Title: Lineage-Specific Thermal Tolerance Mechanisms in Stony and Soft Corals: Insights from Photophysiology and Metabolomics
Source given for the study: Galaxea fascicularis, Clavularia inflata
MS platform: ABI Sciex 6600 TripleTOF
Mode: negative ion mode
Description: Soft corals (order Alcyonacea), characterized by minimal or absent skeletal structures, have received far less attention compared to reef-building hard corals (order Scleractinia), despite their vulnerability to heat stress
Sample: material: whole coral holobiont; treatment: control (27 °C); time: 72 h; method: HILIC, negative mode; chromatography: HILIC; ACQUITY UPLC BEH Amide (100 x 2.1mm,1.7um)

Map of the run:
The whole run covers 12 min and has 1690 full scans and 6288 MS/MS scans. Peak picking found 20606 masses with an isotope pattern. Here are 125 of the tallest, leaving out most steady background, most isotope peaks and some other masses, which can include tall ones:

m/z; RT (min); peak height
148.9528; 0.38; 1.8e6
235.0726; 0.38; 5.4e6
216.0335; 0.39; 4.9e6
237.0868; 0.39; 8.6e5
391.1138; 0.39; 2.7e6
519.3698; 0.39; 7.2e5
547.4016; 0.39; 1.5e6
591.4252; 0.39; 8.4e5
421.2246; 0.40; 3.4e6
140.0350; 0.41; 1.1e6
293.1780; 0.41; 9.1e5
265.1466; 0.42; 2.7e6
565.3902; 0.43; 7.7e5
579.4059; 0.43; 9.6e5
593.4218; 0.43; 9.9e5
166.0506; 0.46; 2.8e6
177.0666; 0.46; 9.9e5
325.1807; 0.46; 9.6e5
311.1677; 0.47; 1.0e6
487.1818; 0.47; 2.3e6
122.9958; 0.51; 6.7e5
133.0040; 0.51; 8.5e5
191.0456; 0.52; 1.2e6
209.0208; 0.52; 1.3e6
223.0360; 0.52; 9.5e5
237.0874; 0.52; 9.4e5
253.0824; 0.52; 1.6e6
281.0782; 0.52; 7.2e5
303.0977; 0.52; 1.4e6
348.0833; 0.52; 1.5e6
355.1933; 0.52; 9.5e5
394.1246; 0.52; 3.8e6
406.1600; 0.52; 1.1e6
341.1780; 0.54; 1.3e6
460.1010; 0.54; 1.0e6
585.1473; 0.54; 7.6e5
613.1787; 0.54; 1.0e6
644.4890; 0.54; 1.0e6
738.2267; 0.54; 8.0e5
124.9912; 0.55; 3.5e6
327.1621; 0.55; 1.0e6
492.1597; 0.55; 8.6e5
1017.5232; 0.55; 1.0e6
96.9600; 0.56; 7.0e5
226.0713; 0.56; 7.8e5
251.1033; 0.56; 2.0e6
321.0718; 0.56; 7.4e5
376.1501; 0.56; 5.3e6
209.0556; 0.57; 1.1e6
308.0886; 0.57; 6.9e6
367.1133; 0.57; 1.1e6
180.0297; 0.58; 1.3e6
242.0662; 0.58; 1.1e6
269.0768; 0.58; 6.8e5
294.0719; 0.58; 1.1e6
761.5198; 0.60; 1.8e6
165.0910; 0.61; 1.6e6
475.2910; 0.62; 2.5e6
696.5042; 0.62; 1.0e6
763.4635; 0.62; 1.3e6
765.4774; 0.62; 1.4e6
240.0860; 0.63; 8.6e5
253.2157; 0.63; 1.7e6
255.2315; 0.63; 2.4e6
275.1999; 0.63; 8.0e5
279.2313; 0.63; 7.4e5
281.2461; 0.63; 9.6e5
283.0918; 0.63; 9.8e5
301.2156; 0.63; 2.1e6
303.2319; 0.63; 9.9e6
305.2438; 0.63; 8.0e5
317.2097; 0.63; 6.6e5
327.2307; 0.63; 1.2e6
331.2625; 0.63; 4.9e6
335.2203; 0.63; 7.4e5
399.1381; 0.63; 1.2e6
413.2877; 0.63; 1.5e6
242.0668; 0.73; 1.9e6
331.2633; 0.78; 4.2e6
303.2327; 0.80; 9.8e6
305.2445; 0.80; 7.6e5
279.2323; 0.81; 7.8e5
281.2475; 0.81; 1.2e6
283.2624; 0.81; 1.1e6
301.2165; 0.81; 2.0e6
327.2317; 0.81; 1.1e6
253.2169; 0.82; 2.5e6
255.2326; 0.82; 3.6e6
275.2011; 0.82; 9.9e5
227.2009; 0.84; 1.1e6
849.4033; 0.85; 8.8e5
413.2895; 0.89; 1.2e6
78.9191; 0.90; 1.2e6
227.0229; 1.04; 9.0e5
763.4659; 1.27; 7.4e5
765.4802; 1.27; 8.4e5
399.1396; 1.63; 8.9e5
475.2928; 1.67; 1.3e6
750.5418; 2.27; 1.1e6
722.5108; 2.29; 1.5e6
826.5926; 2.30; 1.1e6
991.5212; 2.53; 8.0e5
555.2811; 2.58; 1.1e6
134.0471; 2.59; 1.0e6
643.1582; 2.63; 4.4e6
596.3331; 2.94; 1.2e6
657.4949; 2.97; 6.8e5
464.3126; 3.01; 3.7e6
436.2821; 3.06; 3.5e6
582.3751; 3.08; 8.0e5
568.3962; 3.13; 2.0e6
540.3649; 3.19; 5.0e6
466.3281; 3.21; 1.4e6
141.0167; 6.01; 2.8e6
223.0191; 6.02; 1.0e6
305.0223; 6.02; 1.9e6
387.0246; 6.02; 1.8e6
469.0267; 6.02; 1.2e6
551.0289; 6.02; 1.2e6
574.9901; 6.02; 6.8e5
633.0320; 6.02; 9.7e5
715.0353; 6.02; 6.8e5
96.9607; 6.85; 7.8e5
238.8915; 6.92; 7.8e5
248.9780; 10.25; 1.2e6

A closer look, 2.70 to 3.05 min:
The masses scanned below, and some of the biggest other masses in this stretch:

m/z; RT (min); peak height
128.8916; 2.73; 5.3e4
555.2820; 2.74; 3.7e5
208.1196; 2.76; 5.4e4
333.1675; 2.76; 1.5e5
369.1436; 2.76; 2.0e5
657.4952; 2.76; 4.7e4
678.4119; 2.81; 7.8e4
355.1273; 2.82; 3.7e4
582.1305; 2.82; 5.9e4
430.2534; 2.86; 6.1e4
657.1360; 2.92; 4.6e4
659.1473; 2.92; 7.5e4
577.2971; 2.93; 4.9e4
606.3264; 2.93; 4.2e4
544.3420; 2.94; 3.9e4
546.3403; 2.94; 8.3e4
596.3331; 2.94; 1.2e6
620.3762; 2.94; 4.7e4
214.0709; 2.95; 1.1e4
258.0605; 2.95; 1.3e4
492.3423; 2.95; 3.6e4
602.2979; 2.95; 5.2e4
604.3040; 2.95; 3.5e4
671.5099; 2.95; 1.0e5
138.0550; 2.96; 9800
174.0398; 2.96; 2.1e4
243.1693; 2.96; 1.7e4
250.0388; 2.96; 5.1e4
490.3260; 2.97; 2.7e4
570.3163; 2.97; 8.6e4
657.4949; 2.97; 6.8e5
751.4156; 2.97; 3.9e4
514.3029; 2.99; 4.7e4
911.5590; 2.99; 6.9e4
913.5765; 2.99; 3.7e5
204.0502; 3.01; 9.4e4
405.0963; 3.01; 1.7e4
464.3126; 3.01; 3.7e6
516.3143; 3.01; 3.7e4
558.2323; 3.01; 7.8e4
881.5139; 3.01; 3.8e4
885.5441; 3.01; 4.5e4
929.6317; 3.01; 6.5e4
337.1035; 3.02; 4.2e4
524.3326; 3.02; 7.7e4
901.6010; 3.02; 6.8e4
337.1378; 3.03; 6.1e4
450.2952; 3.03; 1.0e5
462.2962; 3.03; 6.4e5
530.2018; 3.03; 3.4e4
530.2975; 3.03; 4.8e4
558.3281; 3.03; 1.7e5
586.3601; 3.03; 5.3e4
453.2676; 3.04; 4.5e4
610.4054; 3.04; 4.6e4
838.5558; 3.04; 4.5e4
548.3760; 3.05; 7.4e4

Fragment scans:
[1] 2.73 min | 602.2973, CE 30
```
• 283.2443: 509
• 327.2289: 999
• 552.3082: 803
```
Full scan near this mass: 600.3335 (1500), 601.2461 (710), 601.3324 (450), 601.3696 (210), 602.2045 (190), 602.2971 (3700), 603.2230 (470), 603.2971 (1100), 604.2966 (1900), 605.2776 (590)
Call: Tentatively the lipid LPC 22:6 (C30H50NO7P, [M+Cl]-). (p = 0.56).
Assigned peaks:
283.2443 = C21H31-

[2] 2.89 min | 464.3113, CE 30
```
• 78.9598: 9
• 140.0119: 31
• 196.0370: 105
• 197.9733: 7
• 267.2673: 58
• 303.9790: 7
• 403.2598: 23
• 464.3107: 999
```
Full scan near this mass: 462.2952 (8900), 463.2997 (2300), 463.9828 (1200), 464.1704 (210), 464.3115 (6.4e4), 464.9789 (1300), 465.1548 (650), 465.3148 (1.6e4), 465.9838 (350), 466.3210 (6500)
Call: Ion formula C23H47NO6P-; adduct and structure open. (p = 1.00). Class: Glycerophospholipids.
Assigned peaks:
464.3107 = precursor
403.2598 = C21H40O5P- loss of C2H7NO
267.2673 = C18H35O- loss of C5H12NO5P
196.0370 = C5H11NO5P-
140.0119 = C2H7NO4P-
78.9598 = O3P-

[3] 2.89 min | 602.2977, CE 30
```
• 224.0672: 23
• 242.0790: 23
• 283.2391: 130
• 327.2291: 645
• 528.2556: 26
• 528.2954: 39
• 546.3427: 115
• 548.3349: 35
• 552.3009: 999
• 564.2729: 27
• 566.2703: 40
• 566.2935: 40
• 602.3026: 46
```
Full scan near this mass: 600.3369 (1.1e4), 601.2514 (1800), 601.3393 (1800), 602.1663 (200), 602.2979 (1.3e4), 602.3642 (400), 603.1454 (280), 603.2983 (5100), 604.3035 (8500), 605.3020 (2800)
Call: Tentative composition C30H50ClNO7P-.

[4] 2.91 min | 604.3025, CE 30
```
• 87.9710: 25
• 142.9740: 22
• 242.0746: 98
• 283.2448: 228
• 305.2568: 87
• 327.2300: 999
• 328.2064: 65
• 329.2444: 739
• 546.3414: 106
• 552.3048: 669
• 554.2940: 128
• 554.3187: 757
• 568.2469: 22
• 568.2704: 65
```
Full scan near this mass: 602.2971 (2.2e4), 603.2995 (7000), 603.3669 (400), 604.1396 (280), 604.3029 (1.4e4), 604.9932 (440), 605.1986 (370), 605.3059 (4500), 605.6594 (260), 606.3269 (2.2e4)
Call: Tentative formulas, best first: C25H51NO13P- 0.15. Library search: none.

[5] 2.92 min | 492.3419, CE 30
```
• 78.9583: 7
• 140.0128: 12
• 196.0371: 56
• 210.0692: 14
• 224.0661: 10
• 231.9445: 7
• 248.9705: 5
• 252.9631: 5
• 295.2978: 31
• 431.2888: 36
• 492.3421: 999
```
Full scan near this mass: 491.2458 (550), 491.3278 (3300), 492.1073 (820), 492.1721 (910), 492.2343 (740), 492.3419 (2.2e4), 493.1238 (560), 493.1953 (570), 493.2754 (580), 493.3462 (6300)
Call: Tentative composition C25H51NO6P-. (p = 0.80). Class: Glycerophospholipids.
Assigned peaks:
492.3421 = precursor
431.2888 = C23H44O5P- loss of C2H7NO
295.2978 = C20H39O- loss of C5H12NO5P
196.0371 = C5H11NO5P-
78.9583 = O3P-

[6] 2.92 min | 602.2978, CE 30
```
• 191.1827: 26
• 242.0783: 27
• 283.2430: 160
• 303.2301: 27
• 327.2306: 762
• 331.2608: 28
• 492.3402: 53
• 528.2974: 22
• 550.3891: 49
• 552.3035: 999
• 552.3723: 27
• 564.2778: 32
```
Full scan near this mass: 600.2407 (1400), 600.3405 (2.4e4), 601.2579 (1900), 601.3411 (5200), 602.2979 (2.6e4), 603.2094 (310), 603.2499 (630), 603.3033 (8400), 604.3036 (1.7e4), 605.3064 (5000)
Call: Tentative composition C30H50ClNO7P-.

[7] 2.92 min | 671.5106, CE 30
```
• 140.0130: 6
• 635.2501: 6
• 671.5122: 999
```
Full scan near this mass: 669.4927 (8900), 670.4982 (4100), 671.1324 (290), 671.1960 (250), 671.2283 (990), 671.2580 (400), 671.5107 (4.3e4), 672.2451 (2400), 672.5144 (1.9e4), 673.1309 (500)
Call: Tentative composition C37H72N2O6P-. This scan alone may not settle the call.

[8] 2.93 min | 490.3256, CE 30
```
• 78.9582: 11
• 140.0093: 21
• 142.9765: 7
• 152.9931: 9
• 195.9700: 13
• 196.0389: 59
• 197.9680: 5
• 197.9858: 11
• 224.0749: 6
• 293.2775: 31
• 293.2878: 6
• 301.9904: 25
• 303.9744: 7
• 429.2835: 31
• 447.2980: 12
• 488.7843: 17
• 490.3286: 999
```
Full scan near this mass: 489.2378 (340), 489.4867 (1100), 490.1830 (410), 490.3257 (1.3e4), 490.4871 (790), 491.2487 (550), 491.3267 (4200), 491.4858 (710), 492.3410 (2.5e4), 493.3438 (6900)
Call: Tentative composition C25H49NO6P-. Another ion of the same compound would help confirm this.

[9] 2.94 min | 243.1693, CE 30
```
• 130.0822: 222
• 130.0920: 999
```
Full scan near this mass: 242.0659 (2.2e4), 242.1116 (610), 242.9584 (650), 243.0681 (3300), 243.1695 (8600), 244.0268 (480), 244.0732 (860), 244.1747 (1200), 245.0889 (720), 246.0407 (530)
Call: Ion formula C12H23N2O3-; adduct and structure open. This scan alone may not settle the call. Much of the strong signal is not assigned to this ion.

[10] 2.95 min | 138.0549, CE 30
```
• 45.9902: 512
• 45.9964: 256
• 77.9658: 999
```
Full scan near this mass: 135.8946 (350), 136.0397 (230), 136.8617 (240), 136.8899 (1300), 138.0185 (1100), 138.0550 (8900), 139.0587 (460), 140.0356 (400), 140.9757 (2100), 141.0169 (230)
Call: Tentative composition C7H8NO2-. Much of the strong signal is not assigned to this ion.

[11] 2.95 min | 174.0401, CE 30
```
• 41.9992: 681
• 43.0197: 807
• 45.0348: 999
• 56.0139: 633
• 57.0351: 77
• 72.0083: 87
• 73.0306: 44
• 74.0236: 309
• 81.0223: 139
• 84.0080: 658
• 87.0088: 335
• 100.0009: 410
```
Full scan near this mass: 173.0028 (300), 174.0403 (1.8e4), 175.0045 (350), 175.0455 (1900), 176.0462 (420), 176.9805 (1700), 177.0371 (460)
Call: Ion formula C6H8NO5-; adduct and structure open. (p = 1.00).
Assigned peaks:
87.0088 = C3H3O3- loss of C3H5NO2
84.0080 = C3H2NO2- loss of C3H6O3
74.0236 = C2H4NO2- loss of C4H4O3
73.0306 = C3H5O2- loss of C3H3NO3
72.0083 = C2H2NO2- loss of C4H6O3
57.0351 = C3H5O- loss of C3H3NO4
56.0139 = C2H2NO- loss of C4H6O4
45.0348 = C2H5O- loss of C4H3NO4
43.0197 = C2H3O- loss of C4H5NO4
41.9992 = CNO- loss of C5H8O4

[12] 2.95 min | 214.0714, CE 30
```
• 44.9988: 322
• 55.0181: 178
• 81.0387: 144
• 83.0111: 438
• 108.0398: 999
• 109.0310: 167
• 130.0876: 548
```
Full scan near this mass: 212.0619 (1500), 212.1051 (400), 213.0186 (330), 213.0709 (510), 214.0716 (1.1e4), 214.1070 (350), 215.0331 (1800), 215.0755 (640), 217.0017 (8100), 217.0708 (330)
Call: Tentative composition C9H12NO5-. Another ion of the same compound would help confirm this. Much of the strong signal is not assigned to this ion.

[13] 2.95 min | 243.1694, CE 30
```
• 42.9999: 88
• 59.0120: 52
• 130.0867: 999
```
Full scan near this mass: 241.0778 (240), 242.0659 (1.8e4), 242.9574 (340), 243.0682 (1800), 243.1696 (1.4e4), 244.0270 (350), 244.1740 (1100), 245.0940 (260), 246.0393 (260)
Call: Tentative composition C12H23N2O3-. (p = 0.51).
Possible structures for C12H24N2O3 [M-H]- (probability):
N-(6-aminohexanoyl)-6-aminohexanoic acid, NCCCCCC(=O)NCCCCCC(=O)O (10%)
not listed (90%)
Assigned peaks:
130.0867 = C6H12NO2- loss of C6H11NO
59.0120 = C2H3O2- loss of C10H20N2O

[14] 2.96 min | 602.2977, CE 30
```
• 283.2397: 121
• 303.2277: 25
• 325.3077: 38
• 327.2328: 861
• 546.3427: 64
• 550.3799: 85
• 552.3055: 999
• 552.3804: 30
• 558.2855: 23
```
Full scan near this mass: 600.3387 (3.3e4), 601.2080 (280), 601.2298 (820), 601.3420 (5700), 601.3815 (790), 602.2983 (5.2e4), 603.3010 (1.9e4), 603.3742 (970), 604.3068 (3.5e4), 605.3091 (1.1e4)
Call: Tentatively the lipid LPC 22:6 (C30H50NO7P, [M+Cl]-). (p = 0.67).
Assigned peaks:
283.2397 = C21H31-

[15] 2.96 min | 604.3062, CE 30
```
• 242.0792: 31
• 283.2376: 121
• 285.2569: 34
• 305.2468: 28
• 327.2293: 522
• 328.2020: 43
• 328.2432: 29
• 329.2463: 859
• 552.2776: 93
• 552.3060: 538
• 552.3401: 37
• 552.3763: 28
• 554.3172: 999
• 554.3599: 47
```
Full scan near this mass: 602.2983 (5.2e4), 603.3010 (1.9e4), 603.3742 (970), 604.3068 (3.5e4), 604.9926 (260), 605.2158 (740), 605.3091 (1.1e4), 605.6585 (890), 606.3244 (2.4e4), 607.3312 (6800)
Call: Tentative composition C30H50ClNO7P-. (p = 0.87) Class: Glycerophospholipids. What was isolated is the M+2 isotope of that ion.

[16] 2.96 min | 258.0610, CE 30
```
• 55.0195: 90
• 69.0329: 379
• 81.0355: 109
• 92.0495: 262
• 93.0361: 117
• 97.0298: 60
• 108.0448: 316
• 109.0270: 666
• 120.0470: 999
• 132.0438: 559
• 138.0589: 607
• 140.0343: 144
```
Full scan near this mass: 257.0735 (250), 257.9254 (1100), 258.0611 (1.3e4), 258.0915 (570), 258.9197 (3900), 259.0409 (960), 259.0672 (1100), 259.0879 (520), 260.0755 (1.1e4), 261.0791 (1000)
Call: Likely formula C10H13NO7 ([M-H]-, ion C10H12NO7-). This scan alone may not settle the call. (p = 0.89).
Assigned peaks:
140.0343 = C6H6NO3- loss of C4H6O4
132.0438 = C8H6NO- loss of C2H6O6
120.0470 = C7H6NO- loss of C3H6O6
108.0448 = C6H6NO- loss of C4H6O6
97.0298 = C5H5O2- loss of C5H7NO5
93.0361 = C6H5O- loss of C4H7NO6
92.0495 = C6H6N- loss of C4H6O7
81.0355 = C5H5O- loss of C5H7NO6
69.0329 = C4H5O- loss of C6H7NO6
55.0195 = C3H3O-

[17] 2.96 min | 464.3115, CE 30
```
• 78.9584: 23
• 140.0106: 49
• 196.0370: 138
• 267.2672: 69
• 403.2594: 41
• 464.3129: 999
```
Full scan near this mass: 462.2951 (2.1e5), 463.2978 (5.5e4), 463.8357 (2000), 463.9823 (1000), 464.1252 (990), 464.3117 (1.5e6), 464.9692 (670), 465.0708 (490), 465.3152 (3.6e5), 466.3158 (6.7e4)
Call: Ion formula C23H47NO6P-; adduct and structure open. (p = 1.00). Class: Glycerophospholipids.
Assigned peaks:
464.3129 = precursor
403.2594 = C21H40O5P- loss of C2H7NO
267.2672 = C18H35O- loss of C5H12NO5P
196.0370 = C5H11NO5P-
140.0106 = C2H7NO4P-
78.9584 = O3P-

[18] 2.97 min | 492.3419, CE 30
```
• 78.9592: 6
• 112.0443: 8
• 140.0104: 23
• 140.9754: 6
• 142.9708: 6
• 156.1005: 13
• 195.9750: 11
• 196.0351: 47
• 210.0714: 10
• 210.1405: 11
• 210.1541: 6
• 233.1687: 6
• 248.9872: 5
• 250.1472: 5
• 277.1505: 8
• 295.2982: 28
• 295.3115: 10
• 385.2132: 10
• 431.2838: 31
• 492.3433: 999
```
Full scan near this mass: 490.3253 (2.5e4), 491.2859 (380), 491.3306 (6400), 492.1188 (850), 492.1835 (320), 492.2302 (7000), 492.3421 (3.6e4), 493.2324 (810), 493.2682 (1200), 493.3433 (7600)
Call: Tentative composition C25H51NO6P-. (p = 0.53).
Assigned peaks:
492.3433 = precursor
295.2982 = C20H39O- loss of C5H12NO5P
250.1472 = C14H20NO3-
140.0104 = C2H7NO4P-
78.9592 = O3P-

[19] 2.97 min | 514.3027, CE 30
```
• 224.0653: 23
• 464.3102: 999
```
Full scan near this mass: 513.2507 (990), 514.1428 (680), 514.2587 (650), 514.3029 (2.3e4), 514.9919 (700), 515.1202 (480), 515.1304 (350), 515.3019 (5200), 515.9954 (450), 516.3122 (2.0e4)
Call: Likely formula C24H50NO6P ([M+Cl]-, ion C24H50ClNO6P-). (p = 0.71)

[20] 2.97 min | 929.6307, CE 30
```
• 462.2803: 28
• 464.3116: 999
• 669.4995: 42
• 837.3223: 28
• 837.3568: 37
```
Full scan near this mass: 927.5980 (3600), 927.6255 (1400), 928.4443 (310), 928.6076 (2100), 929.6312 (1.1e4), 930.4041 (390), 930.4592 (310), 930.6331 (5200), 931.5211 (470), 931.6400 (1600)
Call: Comes out with scan 2, and together they fit one molecule, C23H48NO6P, as [M-H]- there and [2M-H]- here. The ion is then C46H95N2O12P2-.

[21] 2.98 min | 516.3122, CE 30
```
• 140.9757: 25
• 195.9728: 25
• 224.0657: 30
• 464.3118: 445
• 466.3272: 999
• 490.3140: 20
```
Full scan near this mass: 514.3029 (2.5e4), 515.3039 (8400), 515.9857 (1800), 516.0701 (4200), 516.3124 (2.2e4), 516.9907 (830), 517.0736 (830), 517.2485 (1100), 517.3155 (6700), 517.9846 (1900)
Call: Tentative composition C24H50ClNO6P-. What was isolated is the M+2 isotope of that ion. (p = 0.57)

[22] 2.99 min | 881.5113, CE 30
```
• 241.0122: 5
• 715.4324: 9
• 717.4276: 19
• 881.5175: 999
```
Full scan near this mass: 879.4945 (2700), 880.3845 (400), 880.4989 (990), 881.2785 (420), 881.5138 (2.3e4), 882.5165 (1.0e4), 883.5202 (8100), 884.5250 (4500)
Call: Tentative composition C47H78O13P-. (p = 0.50)

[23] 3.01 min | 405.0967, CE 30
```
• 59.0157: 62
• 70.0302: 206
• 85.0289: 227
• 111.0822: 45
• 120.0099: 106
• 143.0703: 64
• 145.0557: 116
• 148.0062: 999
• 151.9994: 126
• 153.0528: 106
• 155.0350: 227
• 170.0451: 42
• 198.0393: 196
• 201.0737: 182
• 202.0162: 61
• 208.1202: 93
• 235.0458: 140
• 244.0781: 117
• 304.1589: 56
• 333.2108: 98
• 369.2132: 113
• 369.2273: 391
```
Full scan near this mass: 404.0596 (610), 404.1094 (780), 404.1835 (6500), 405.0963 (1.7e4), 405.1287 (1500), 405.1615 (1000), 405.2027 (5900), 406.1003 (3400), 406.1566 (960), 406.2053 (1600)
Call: Low-mass fragments fit 70.0302 C3H4NO-, 59.0157 C2H3O2-. No confident formula. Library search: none.

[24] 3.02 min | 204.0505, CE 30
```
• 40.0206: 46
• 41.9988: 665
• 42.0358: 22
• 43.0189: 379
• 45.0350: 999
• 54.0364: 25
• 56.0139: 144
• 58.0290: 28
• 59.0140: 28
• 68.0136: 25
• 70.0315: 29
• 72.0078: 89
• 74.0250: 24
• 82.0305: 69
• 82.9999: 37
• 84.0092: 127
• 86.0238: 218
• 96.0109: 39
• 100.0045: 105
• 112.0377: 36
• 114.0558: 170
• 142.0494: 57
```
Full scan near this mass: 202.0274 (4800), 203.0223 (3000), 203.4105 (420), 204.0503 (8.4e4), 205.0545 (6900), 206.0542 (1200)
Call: Likely formula C7H11NO6 ([M-H]-, ion C7H10NO6-). (p = 0.98). Class: Carboxylic acids and derivatives.
Possible structures for C7H11NO6 [M-H]- (probability):
2-[(2-ethoxy-2-oxoacetyl)amino]-3-hydroxypropanoic acid, CCOC(=O)C(=O)NC(CO)C(=O)O (40%)
not listed (60%)
Assigned peaks:
142.0494 = C6H8NO3- loss of CH2O3
114.0558 = C5H8NO2- loss of C2H2O4
100.0045 = C3H2NO3- loss of C4H8O3
86.0238 = C3H4NO2- loss of C4H6O4
84.0092 = C3H2NO2- loss of C4H8O4
82.0305 = C4H4NO- loss of C3H6O5
72.0078 = C2H2NO2- loss of C5H8O4
56.0139 = C2H2NO- loss of C5H8O5
45.0350 = C2H5O- loss of C5H5NO5
43.0189 = C2H3O- loss of C5H7NO5
41.9988 = CNO- loss of C6H10O5
40.0206 = C2H2N- loss of C5H8O6

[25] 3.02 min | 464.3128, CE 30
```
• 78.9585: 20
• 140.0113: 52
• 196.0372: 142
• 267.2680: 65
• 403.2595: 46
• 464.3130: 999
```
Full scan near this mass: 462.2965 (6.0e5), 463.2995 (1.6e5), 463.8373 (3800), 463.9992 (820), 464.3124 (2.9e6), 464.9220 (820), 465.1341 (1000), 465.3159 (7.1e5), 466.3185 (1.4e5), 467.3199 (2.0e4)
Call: Ion formula C23H47NO6P-; adduct and structure open. (p = 1.00).
Assigned peaks:
464.3130 = precursor
403.2595 = C21H40O5P- loss of C2H7NO
267.2680 = C18H35O- loss of C5H12NO5P
196.0372 = C5H11NO5P-
140.0113 = C2H7NO4P-
78.9585 = O3P-

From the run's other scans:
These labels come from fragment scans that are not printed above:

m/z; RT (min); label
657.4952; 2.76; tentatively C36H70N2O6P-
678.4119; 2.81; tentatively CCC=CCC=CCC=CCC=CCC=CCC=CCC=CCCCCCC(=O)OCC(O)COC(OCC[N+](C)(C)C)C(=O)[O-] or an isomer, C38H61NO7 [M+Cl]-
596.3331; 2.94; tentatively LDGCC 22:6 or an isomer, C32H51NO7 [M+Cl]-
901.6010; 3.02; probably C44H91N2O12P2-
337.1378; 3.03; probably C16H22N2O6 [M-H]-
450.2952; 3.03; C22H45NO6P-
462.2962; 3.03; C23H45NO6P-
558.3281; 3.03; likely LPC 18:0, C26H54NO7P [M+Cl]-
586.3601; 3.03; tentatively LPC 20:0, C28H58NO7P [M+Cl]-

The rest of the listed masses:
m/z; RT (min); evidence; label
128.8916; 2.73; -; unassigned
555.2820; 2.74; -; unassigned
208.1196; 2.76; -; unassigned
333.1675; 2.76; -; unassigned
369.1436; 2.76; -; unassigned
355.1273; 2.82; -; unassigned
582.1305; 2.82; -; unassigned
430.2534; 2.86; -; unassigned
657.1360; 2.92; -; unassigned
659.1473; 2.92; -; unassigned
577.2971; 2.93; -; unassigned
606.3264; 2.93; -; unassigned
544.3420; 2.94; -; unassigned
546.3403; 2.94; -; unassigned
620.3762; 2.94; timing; probably [M+CH3COO]- of the molecule that gives 596.3331 (tentatively LDGCC 22:6 or an isomer)
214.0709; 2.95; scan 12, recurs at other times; tentatively C9H12NO5- (the spectrum may be mixed) (perhaps background, or a peak's tail)
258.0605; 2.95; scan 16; probably C10H13NO7 [M-H]-
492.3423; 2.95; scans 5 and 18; tentatively C25H51NO6P-
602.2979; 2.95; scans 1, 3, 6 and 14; tentatively LPC 22:6, C30H50NO7P [M+Cl]-
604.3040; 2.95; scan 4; unassigned
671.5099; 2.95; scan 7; tentatively C37H72N2O6P-
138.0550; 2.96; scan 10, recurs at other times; tentatively C7H8NO2- (the spectrum may be mixed) (perhaps background, or a peak's tail)
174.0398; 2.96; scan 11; C6H8NO5-
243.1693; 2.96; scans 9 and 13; probably C12H23N2O3- (the spectrum may be mixed)
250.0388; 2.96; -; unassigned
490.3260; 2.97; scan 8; tentatively C25H49NO6P-
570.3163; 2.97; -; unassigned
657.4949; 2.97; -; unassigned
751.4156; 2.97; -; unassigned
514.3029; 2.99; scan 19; probably C24H50NO6P [M+Cl]-
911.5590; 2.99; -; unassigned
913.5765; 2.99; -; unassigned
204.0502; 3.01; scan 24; probably C7H11NO6 [M-H]-
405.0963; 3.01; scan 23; unassigned
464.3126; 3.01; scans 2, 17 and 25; C23H47NO6P-, which with 929.6317 fits [M-H]- of C23H48NO6P
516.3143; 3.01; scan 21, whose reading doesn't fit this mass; unassigned
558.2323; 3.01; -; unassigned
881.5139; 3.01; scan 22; tentatively C47H78O13P-
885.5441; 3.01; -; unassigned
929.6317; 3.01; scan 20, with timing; probably [2M-H]- of the molecule that gives 464.3126 (C23H48NO6P)
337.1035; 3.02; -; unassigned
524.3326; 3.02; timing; probably [M+HCOO]- of the molecule that gives 514.3029 (C24H50NO6P)
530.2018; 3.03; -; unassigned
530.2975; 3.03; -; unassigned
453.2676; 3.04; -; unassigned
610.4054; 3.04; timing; probably [M+CH3COO]- of the molecule that gives 586.3601 (tentatively LPC 20:0)
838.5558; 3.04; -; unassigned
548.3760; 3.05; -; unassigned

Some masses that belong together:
- At 2.94 min, 2 masses probably come from one molecule, tentatively LDGCC 22:6 or an isomer (C32H51NO7): 596.3331 [M+Cl]- and 620.3762 [M+CH3COO]-.
- At 2.99 min, 2 masses probably come from one molecule, C24H50NO6P: 514.3029 [M+Cl]- and 524.3326 [M+HCOO]-.
- At 3.01 min, 2 masses probably come from one molecule, C23H48NO6P: 464.3126 [M-H]- and 929.6317 [2M-H]-.
- At 3.03 min, 2 masses probably come from one molecule, tentatively LPC 20:0 (C28H58NO7P): 586.3601 [M+Cl]- and 610.4054 [M+CH3COO]-.